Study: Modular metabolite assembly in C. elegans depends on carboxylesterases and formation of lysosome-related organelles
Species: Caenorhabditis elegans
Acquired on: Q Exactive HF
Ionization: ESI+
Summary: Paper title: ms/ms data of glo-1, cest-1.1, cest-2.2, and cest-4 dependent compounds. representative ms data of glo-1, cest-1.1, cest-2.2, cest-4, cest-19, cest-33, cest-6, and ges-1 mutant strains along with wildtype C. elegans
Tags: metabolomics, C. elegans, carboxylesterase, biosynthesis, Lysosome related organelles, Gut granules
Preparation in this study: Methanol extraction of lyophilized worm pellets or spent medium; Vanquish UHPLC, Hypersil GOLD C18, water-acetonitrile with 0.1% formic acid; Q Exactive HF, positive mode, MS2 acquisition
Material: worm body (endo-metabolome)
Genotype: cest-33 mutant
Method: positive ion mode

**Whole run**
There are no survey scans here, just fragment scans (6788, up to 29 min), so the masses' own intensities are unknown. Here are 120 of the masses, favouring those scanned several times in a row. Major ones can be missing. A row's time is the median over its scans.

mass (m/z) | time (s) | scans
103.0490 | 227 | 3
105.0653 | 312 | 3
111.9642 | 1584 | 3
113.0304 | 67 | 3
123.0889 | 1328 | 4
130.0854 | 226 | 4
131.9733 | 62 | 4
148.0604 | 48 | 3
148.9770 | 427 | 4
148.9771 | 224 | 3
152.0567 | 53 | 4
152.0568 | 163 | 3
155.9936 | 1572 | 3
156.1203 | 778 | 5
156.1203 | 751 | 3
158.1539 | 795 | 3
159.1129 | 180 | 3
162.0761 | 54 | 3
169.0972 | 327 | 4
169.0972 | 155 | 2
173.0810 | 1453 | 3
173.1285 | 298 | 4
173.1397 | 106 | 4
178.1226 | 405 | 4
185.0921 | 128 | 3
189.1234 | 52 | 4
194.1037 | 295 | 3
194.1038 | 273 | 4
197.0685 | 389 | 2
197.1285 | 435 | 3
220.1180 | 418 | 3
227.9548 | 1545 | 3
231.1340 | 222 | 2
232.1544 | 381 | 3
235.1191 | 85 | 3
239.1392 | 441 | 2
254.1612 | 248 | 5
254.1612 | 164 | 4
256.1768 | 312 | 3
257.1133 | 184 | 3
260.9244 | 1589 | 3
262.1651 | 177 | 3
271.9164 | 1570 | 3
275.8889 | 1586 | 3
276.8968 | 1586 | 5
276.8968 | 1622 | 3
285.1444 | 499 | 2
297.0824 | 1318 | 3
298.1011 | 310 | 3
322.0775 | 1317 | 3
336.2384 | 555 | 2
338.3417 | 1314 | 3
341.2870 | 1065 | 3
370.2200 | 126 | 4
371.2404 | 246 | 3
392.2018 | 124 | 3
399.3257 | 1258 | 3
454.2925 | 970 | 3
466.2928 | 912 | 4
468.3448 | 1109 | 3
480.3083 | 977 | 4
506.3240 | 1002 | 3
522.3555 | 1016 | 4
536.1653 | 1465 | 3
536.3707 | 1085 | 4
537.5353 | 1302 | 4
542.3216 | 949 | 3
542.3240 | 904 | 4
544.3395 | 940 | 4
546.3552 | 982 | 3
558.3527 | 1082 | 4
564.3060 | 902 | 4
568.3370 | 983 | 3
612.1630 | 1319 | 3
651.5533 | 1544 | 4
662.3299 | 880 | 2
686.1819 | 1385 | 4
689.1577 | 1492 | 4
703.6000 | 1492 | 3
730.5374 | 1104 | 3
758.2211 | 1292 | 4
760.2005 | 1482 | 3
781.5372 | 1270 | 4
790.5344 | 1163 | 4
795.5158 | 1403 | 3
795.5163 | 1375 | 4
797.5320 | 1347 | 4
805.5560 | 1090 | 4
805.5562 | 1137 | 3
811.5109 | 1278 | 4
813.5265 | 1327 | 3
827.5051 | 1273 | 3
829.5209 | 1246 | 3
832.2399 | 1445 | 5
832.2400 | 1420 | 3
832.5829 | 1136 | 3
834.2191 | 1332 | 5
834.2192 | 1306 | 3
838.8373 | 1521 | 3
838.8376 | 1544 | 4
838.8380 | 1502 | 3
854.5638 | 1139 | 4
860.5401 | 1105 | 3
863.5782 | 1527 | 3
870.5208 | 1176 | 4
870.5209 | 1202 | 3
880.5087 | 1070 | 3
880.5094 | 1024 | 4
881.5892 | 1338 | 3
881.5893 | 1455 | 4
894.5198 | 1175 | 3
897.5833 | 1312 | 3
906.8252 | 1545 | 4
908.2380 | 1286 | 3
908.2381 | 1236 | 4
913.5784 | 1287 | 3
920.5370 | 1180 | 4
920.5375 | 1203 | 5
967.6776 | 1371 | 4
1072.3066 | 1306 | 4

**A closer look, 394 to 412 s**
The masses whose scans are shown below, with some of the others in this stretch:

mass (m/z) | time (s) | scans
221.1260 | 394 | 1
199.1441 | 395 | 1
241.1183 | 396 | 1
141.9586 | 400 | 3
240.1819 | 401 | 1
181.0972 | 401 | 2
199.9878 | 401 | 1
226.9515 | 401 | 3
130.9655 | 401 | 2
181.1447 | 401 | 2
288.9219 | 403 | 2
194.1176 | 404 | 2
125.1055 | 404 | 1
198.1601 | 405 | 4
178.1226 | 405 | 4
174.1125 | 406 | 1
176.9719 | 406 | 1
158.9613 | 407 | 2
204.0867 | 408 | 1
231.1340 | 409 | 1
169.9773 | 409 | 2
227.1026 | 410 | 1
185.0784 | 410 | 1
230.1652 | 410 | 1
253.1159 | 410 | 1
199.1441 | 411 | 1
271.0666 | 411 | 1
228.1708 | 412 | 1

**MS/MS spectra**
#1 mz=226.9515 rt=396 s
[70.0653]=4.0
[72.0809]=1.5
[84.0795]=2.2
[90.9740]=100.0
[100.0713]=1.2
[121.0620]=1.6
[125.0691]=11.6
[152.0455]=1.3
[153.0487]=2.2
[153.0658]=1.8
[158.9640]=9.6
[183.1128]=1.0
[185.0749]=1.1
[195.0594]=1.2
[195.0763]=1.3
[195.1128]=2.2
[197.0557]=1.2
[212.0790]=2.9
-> Likely salt cluster ion. Confidence 0.97.

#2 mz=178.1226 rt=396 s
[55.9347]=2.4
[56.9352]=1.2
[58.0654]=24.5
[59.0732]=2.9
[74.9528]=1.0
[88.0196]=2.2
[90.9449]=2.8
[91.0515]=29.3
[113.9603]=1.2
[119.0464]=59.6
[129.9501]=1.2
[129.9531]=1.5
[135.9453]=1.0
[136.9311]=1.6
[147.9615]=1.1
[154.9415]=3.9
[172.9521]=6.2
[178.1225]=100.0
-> Ion formula probably C11H16NO+. This spectrum alone may not be enough to confirm it.

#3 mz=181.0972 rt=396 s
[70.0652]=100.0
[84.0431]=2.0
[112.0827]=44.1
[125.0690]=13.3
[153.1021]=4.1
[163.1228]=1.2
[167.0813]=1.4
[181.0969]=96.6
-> The ion is C9H13N2O2+. A better scan would help confirm this. Confidence 0.97.
Peak formulas, by exact mass: m/z 70.0652 C4H8N+; m/z 153.1021 C8H13N2O+ (loss of CO); m/z 181.0969 C9H13N2O2+ (precursor)
Possible structures for C9H12N2O2 [M+H]+ (probability): CC=C1NC(=O)C2CCCN2C1=O: 0.16; not listed: 0.84

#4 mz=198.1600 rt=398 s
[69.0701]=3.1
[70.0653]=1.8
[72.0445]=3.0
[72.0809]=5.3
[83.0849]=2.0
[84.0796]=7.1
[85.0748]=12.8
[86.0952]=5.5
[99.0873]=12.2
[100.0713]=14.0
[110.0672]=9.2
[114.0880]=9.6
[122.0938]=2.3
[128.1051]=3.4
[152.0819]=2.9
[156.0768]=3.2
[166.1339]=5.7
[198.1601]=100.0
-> Ion formula probably C10H20N3O+.

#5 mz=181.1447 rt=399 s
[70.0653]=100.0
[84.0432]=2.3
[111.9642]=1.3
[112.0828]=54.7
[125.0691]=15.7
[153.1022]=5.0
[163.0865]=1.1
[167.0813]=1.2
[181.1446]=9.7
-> The ion is C9H17N4+. A better scan would help confirm this. Confidence 0.97.
Peak formulas, by exact mass: m/z 70.0653 C4H8N+; m/z 181.1446 C9H17N4+ (precursor)

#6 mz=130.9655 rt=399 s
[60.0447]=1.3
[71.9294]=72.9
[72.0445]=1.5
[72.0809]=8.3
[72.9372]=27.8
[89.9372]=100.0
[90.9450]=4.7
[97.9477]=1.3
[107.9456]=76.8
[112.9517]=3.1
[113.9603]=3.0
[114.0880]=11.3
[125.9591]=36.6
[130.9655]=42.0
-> Likely inorganic or metal-containing ion. Confidence 0.80.

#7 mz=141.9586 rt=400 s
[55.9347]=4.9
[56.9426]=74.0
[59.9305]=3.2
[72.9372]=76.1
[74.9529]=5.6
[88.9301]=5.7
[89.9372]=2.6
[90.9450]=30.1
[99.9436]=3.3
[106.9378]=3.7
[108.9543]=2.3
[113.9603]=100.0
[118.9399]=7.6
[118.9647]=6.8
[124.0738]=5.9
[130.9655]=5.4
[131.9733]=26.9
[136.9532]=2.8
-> Likely inorganic or metal-containing ion. Confidence 0.80.

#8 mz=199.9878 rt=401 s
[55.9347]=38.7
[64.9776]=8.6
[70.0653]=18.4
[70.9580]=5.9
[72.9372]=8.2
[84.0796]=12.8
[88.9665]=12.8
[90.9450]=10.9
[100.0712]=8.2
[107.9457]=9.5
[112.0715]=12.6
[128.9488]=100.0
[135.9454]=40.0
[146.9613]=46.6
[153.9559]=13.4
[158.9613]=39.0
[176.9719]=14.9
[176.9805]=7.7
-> Likely inorganic or metal-containing ion. Confidence 0.80.

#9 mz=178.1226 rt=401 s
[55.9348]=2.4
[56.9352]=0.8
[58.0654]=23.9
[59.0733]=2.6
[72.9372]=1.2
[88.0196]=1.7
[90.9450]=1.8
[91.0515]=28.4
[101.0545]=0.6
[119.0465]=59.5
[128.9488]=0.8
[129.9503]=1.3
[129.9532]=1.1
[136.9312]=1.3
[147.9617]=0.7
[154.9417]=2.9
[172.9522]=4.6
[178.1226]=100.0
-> Ion formula probably C11H16NO+. This ion alone may not settle the call.

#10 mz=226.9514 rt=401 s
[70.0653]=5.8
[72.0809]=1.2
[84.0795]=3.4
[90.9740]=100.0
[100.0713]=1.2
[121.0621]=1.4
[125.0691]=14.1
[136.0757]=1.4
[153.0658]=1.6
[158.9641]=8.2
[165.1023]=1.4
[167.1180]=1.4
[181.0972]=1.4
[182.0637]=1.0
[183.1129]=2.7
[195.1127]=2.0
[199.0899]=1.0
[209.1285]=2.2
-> Likely salt cluster ion. Confidence 0.97.

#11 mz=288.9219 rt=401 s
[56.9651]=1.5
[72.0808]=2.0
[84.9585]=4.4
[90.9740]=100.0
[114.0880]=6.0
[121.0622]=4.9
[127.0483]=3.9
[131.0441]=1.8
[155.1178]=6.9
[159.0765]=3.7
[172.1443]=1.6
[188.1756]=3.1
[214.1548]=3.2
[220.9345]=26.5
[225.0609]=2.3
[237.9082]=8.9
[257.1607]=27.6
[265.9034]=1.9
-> Likely inorganic or metal-containing ion. Confidence 0.80.

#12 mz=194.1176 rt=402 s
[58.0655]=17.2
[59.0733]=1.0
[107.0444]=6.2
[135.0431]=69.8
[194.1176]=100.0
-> Tentatively (4-carboxyphenyl)methyl-trimethylazanium, C[N+](C)(C)Cc1ccc(C(=O)O)cc1 (C11H16NO2, [M]+). Confidence 0.58.
Peak formulas, by exact mass: m/z 58.0655 C3H8N+; m/z 135.0431 C8H7O2+ (loss of C3H9N); m/z 194.1176 C11H16NO2+ (precursor)
Possible structures for C11H16NO2 [M]+ (probability): (4-carboxyphenyl)methyl-trimethylazanium, C[N+](C)(C)Cc1ccc(C(=O)O)cc1: 0.58; (3-carboxyphenyl)methyl-trimethylazanium, C[N+](C)(C)Cc1cccc(C(=O)O)c1: 0.06; not listed: 0.36

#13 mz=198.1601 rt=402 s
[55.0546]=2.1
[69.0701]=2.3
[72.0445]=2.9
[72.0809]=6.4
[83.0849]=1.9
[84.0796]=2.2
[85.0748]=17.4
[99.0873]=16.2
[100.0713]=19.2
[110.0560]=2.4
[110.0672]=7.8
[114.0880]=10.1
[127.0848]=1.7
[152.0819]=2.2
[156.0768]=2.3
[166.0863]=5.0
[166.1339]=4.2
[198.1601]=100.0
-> Ion formula probably C10H20N3O+.

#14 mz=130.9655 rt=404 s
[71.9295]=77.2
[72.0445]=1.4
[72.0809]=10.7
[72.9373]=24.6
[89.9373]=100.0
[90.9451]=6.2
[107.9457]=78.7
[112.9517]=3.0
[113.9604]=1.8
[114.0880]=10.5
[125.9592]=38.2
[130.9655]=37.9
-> Likely inorganic or metal-containing ion. Confidence 0.80.

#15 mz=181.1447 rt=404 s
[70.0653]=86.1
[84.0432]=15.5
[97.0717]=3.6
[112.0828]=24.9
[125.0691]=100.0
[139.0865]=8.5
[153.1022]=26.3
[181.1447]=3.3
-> The ion is C9H17N4+.

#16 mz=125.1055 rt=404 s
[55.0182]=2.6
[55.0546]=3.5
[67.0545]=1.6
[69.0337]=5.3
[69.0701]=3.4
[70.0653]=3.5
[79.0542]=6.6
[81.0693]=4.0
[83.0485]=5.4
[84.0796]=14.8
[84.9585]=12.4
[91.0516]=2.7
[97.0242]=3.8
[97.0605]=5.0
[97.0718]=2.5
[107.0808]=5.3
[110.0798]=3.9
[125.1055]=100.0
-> By mass alone: 81.0693 C6H9+. Formula: undetermined. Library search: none.

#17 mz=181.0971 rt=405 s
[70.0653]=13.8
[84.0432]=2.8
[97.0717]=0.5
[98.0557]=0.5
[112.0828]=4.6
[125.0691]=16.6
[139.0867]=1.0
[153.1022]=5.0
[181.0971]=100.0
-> The ion is C9H13N2O2+. A better scan would help confirm this. Confidence 0.97.
Peak formulas, by exact mass: m/z 70.0653 C4H8N+; m/z 84.0432 C4H6NO+ (loss of C5H7NO); m/z 125.0691 C6H9N2O+ (loss of C3H4O); m/z 181.0971 C9H13N2O2+ (precursor)

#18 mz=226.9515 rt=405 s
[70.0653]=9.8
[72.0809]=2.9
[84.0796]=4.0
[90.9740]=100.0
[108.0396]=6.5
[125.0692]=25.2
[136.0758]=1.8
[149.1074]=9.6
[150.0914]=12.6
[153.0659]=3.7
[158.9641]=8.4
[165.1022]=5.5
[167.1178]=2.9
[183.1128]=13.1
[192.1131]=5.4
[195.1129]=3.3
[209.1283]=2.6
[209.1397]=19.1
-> Likely salt cluster ion. A better scan would help confirm this. Confidence 0.95.

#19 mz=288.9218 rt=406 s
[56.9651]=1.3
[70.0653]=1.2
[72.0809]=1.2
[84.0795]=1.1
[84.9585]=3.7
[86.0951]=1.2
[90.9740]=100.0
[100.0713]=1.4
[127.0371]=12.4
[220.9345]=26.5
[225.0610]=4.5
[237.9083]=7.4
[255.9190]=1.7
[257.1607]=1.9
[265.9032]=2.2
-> Likely inorganic or metal-containing ion. Confidence 0.80.

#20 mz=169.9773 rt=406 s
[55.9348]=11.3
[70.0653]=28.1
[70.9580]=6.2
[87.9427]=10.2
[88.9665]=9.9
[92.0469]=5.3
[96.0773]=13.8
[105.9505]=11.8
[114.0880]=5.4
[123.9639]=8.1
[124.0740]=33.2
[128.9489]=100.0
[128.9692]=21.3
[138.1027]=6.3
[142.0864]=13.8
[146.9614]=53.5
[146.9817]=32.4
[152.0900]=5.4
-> Likely inorganic or metal-containing ion. Confidence 0.80.

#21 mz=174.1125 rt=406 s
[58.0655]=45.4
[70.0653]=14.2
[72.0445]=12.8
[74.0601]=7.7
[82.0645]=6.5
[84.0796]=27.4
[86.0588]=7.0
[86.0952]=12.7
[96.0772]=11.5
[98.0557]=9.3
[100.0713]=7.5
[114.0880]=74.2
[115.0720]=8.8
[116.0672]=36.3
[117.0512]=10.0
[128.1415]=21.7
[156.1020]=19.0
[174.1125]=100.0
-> Likely formula C8H15NO3 ([M+H]+, ion C8H16NO3+).

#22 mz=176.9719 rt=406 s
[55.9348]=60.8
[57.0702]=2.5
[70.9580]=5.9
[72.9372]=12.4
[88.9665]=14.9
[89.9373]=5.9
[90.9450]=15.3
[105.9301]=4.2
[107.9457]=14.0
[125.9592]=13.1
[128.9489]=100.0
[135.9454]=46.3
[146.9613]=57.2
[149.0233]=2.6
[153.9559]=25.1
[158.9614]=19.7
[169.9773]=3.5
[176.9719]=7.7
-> Likely inorganic or metal-containing ion. Confidence 0.80.

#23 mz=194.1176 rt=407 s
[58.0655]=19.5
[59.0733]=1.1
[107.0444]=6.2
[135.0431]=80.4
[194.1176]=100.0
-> Tentatively (4-carboxyphenyl)methyl-trimethylazanium, C[N+](C)(C)Cc1ccc(C(=O)O)cc1 (C11H16NO2, [M]+). Confidence 0.58.
Peak formulas, by exact mass: m/z 58.0655 C3H8N+; m/z 135.0431 C8H7O2+ (loss of C3H9N); m/z 194.1176 C11H16NO2+ (precursor)
Possible structures for C11H16NO2 [M]+ (probability): (4-carboxyphenyl)methyl-trimethylazanium, C[N+](C)(C)Cc1ccc(C(=O)O)cc1: 0.58; (3-carboxyphenyl)methyl-trimethylazanium, C[N+](C)(C)Cc1cccc(C(=O)O)c1: 0.06; not listed: 0.36

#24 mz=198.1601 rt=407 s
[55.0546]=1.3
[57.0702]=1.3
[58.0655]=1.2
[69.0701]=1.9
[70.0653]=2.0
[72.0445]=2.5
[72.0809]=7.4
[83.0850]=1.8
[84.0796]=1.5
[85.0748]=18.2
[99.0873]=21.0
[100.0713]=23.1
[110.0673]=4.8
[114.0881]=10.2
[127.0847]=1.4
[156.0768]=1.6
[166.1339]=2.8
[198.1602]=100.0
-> Ion formula probably C10H20N3O+.

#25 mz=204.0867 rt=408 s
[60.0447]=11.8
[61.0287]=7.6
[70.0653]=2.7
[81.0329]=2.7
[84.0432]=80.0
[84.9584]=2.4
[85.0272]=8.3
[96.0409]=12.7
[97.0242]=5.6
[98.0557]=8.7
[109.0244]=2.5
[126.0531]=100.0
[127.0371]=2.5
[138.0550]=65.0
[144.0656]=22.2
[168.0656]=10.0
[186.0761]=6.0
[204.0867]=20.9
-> Ion formula probably C8H14NO5+. This spectrum alone may not be enough to confirm it. Confidence 0.67.
Peak formulas, by exact mass: m/z 60.0447 C2H6NO+; m/z 61.0287 C2H5O2+; m/z 84.0432 C4H6NO+; m/z 85.0272 C4H5O2+; m/z 126.0531 C6H8NO2+ (loss of C2H6O3); m/z 138.0550 C7H8NO2+; m/z 204.0867 C8H14NO5+ (precursor)
Possible structures for C8H15NO6 [M+H-H2O]+ (probability): N-acetylglucosamine, CC(=O)NC1C(O)OC(CO)C(O)C1O: 0.29; N-Acetyl-D-Mannosamine, CC(=O)NC(C=O)C(O)C(O)C(O)CO: 0.03; not listed: 0.68

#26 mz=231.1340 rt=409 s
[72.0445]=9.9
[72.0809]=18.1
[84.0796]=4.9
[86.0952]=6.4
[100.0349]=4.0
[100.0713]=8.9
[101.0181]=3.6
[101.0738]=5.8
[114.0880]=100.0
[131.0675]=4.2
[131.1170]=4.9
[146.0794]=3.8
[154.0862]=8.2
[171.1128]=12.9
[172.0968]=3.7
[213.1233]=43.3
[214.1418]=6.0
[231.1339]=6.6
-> Ion formula probably C10H19N2O4+. This ion alone may not settle the call.

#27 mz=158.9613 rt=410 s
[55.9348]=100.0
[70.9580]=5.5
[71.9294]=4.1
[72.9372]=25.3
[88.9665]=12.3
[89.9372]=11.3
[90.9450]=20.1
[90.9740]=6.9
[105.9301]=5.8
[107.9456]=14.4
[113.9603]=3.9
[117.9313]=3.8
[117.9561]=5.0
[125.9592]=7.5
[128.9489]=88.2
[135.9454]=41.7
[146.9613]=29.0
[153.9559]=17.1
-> Likely salt cluster ion. Confidence 0.80.

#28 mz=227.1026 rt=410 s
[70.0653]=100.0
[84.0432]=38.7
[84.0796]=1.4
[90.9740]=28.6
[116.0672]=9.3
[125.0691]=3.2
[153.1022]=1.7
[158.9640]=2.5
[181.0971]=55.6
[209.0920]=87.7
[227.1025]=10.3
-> The ion is C10H15N2O4+. A better scan would help confirm this.

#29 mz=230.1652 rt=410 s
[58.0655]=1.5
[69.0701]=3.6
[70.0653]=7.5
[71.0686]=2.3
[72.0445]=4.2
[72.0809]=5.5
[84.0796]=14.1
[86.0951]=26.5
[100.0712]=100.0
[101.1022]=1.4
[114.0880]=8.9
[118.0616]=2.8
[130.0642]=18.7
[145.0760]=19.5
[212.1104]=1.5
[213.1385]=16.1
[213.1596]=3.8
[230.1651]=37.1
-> The ion is C14H20N3+. A better scan would help confirm this.

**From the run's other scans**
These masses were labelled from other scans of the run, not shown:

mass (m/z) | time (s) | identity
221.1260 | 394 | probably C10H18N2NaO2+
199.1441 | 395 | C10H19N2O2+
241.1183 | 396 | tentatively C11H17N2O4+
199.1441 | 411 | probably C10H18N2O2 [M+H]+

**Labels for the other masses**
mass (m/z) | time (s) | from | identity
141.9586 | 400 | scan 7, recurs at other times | probably an inorganic or metal-containing ion (perhaps background, or a peak's tail)
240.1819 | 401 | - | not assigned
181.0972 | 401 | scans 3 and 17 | probably C9H13N2O2+
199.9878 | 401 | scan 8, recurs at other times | probably an inorganic or metal-containing ion (perhaps background, or a peak's tail)
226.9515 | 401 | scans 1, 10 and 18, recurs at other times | probably a salt cluster ion (perhaps background, or a peak's tail)
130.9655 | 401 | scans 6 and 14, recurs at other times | probably an inorganic or metal-containing ion (perhaps background, or a peak's tail)
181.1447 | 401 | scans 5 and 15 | probably C9H17N4+
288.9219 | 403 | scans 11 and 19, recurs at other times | probably an inorganic or metal-containing ion (perhaps background, or a peak's tail)
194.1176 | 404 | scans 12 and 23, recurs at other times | tentatively (4-carboxyphenyl)methyl-trimethylazanium, C11H16NO2 [M]+, usually a lab contaminant (perhaps background, or a peak's tail)
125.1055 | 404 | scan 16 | not assigned
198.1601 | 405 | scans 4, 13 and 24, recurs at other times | tentatively C10H20N3O+ (perhaps background, or a peak's tail)
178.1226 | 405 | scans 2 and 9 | tentatively C11H16NO+
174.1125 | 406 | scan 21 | probably C8H15NO3 [M+H]+
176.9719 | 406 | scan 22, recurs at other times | probably an inorganic or metal-containing ion (perhaps background, or a peak's tail)
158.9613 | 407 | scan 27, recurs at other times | probably a salt cluster ion (perhaps background, or a peak's tail)
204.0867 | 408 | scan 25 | tentatively C8H14NO5+
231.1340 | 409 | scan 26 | tentatively C10H19N2O4+
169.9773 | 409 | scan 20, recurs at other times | probably an inorganic or metal-containing ion (perhaps background, or a peak's tail)
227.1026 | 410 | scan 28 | probably C10H15N2O4+
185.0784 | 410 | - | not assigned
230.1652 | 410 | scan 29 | probably C14H20N3+
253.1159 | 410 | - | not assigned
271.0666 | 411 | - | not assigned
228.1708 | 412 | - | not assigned